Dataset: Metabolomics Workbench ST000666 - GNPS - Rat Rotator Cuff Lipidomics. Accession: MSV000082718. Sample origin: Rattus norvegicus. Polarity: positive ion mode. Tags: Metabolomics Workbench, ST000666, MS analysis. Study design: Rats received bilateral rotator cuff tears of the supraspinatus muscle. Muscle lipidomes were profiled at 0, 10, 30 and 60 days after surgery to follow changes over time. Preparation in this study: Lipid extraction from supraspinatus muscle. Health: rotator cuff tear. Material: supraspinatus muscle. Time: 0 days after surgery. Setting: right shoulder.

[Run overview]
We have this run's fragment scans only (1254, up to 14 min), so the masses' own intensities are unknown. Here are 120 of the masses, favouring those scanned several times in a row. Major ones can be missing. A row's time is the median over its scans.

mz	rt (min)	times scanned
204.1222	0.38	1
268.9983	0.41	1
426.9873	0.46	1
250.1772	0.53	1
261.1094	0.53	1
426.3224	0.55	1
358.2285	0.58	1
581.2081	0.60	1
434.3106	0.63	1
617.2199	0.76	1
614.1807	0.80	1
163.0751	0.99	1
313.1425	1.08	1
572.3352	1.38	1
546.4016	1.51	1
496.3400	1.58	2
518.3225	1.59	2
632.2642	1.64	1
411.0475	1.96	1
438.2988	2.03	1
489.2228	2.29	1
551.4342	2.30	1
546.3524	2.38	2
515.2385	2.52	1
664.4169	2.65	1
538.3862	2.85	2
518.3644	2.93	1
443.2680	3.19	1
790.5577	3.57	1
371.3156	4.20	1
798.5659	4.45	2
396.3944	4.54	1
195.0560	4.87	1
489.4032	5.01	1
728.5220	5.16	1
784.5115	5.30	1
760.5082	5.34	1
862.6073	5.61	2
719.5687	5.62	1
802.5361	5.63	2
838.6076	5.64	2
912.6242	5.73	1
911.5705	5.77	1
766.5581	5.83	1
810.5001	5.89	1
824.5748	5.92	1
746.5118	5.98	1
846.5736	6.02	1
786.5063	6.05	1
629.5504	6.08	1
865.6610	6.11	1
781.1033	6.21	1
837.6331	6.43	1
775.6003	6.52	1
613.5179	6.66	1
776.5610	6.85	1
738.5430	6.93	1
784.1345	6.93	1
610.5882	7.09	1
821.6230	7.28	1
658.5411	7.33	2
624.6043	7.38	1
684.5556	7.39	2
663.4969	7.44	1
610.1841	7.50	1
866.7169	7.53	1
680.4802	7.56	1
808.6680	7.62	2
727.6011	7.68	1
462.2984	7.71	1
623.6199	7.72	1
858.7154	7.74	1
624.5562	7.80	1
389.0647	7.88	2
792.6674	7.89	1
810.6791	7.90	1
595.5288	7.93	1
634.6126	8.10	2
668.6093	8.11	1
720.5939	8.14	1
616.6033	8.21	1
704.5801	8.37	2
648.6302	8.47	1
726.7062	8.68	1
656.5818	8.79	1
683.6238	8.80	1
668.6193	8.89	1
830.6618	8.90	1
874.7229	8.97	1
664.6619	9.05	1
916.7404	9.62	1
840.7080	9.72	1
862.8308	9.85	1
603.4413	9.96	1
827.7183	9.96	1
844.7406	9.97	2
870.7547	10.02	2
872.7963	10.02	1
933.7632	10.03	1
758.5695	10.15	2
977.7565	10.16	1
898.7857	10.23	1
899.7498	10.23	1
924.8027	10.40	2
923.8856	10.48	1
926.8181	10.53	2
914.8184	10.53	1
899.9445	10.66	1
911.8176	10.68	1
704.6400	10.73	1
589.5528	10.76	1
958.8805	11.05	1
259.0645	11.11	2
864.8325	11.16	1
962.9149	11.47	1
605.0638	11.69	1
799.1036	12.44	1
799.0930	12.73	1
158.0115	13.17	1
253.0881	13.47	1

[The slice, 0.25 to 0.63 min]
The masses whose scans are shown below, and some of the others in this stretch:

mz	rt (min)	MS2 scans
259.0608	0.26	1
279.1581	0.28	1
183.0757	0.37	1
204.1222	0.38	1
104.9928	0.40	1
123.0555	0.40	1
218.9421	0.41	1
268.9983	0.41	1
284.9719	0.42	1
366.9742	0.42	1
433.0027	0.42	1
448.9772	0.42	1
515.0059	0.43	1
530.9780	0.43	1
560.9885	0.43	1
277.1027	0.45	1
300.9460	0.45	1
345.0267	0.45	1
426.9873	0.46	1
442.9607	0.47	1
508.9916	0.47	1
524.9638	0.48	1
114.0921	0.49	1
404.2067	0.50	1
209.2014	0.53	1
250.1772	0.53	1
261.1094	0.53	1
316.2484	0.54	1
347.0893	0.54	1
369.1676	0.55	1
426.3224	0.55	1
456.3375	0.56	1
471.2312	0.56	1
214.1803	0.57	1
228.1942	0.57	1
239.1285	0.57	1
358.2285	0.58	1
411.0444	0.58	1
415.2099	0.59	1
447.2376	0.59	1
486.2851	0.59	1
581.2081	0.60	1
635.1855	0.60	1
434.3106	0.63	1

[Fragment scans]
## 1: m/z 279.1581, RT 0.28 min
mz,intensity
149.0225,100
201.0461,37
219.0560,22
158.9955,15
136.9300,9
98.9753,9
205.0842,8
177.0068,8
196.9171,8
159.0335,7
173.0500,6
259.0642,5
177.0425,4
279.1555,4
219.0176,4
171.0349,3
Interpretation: Reads as calcium adduct ion (CaC10H27N2O4+). (p = 0.73)

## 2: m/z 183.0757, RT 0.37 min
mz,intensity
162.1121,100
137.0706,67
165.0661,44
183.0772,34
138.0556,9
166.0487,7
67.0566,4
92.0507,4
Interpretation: Best ion formula, uncertain: C8H11N2O3+. (p = 0.68).
Annotated peaks: m/z 137.0706 C7H9N2O+ loss of CH2O2 | m/z 138.0556 C7H8NO2+ loss of CH3NO | m/z 165.0661 C8H9N2O2+ loss of H2O | m/z 166.0487 C8H8NO3+ loss of NH3 | m/z 183.0772 C8H11N2O3+ (precursor)

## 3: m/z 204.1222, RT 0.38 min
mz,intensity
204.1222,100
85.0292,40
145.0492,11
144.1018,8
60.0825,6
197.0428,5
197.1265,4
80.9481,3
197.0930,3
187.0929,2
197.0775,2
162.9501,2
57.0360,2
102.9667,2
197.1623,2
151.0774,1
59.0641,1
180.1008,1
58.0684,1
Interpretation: Best ion formula, uncertain: C9H18NO4+. The call may need more than this one scan. (p = 0.68).
Annotated peaks: m/z 85.0292 C4H5O2+ | m/z 144.1018 C7H14NO2+ loss of C2H4O2 | m/z 145.0492 C6H9O4+ loss of C3H9N | m/z 204.1222 C9H18NO4+ (precursor)

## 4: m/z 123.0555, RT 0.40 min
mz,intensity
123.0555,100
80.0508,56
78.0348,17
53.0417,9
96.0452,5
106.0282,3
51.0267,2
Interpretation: Best ion formula, uncertain: C6H7N2O+. The call may need more than this one scan.

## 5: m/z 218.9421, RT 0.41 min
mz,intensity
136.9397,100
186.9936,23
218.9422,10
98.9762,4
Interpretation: Reads as inorganic or metal-containing ion. (p = 0.80)

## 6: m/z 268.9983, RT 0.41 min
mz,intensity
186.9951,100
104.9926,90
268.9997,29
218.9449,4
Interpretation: Reads as salt cluster ion (C6H9O6Na4+). (p = 0.97)

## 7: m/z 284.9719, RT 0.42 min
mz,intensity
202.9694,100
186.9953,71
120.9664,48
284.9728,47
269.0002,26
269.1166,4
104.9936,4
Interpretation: Reads as salt cluster ion (C6H9O6Na3K+). (p = 0.97)

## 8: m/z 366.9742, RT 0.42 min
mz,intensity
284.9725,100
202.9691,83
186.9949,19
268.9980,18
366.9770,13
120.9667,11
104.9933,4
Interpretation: Reads as inorganic or metal-containing ion. (p = 0.80)

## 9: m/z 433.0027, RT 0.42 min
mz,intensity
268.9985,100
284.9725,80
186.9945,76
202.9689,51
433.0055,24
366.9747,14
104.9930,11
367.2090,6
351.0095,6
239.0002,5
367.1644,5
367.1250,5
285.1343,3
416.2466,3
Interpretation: Tentative formulas, best first: C10H15N2O13P2+, score 0.12. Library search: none.

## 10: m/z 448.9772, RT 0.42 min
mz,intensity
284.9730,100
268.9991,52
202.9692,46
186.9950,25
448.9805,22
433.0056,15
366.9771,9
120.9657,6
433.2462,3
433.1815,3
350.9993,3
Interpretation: Reads as inorganic or metal-containing ion. (p = 0.80)

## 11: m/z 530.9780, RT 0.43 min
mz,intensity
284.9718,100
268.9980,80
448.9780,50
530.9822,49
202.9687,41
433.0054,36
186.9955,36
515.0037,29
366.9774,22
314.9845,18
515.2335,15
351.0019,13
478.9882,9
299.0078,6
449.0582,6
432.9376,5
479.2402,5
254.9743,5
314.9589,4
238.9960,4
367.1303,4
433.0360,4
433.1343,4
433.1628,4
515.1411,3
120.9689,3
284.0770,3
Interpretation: Reads as inorganic or metal-containing ion. (p = 0.80)

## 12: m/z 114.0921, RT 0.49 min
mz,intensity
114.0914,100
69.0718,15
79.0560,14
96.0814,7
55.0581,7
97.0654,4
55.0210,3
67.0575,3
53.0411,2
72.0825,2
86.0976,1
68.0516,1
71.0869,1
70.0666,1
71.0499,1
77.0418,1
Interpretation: Best ion formula, uncertain: C6H12NO+. The call may need more than this one scan.

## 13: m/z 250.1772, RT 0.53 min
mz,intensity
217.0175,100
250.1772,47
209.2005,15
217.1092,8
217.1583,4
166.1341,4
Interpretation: Ion formula C13H25NNaO2+; adduct and structure open. This ion alone may not settle the call. Some main peaks are unassigned, so the spectrum may be mixed.

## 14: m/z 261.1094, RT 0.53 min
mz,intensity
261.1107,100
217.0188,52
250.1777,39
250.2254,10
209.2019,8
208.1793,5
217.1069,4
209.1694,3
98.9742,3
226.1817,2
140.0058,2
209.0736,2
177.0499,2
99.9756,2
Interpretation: Ion formula C13H18NaO4+; adduct and structure open. This ion alone may not settle the call.

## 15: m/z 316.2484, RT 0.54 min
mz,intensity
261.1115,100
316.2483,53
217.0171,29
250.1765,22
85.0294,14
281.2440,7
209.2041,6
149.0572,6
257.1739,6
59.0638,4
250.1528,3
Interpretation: Best ion formula, uncertain: C17H34NO4+. Some main peaks are unassigned, so the spectrum may be mixed.

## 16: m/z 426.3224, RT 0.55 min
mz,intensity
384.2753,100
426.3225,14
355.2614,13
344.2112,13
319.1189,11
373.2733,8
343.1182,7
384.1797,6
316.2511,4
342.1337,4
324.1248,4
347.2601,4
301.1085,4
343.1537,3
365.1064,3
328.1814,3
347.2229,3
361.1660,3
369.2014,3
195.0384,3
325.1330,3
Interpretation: Best ion formula, uncertain: C24H44NO5+. (p = 0.66). Class: Steroids and steroid derivatives.
Annotated peaks: m/z 355.2614 C24H35O2+ | m/z 373.2733 C24H37O3+ loss of 2 H2O + NH3 | m/z 384.2753 C21H38NO5+ loss of C3H6 | m/z 426.3225 C24H44NO5+ (precursor)

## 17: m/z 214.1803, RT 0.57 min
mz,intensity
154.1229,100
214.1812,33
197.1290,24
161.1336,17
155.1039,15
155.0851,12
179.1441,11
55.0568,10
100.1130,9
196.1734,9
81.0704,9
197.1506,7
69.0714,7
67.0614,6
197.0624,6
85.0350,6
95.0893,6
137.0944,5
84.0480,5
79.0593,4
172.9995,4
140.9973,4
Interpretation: Best ion formula, uncertain: C12H24NO2+. The call may need more than this one scan. (p = 0.63).
Annotated peaks: m/z 81.0704 C6H9+ | m/z 100.1130 C6H14N+ | m/z 154.1229 C9H16NO+ loss of C3H8O | m/z 214.1812 C12H24NO2+ (precursor)

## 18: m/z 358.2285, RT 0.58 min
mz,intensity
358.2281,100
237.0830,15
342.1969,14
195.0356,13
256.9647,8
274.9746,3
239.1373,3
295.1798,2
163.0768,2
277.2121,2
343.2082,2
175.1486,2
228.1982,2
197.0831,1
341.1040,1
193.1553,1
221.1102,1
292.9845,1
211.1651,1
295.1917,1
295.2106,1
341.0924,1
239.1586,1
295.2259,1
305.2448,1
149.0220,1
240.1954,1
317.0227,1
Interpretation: Best ion formula, uncertain: C24H28N3+.

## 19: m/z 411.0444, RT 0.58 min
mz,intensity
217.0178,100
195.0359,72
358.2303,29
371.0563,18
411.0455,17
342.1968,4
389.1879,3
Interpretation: Tentative formulas, best first: C12H16N2O12P+, score 0.10. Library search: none.

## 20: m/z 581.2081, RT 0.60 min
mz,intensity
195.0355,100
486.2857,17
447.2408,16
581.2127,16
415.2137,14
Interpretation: The ion is best explained as C32H32F3N2O3S+.

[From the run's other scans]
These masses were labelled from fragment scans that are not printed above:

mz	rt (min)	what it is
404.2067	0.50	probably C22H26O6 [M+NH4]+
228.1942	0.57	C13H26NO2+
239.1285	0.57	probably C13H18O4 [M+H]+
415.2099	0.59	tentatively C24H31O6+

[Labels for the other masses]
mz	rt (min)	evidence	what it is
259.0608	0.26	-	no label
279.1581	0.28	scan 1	probably a calcium adduct ion
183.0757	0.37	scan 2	tentatively C8H11N2O3+
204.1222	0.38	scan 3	tentatively C9H18NO4+
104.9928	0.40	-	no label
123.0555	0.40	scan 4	tentatively C6H7N2O+
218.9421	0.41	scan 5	probably an inorganic or metal-containing ion
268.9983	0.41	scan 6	probably a salt cluster ion
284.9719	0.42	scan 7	probably a salt cluster ion
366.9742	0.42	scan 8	probably an inorganic or metal-containing ion
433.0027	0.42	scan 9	no label
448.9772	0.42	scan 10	probably an inorganic or metal-containing ion
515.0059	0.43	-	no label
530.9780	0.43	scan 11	probably an inorganic or metal-containing ion
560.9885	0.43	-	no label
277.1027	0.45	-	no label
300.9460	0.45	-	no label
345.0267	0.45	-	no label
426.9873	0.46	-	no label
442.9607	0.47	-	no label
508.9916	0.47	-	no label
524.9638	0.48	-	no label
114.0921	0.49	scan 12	tentatively C6H12NO+
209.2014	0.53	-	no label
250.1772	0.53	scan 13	probably C13H25NNaO2+ (the spectrum may be mixed)
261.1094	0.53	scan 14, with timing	probably [M+Na]+ of the molecule that gives 239.1285 (C13H18O4)
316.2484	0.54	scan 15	tentatively C17H34NO4+ (the spectrum may be mixed)
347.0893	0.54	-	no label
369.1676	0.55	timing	probably [M+H-H2O]+ of the molecule that gives 404.2067 (C22H26O6)
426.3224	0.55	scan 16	tentatively C24H44NO5+
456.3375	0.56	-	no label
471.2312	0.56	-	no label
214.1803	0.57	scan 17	tentatively C12H24NO2+
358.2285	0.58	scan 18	tentatively C24H28N3+
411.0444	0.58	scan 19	no label
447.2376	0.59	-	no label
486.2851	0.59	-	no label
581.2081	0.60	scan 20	C32H32F3N2O3S+
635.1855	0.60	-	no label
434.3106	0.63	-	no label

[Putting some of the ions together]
- At 0.50 min, 2 masses probably come from one molecule, C22H26O6: 404.2067 [M+NH4]+ and 369.1676 [M+H-H2O]+.
- At 0.57 min, 2 masses probably come from one molecule, C13H18O4: 239.1285 [M+H]+ and 261.1094 [M+Na]+.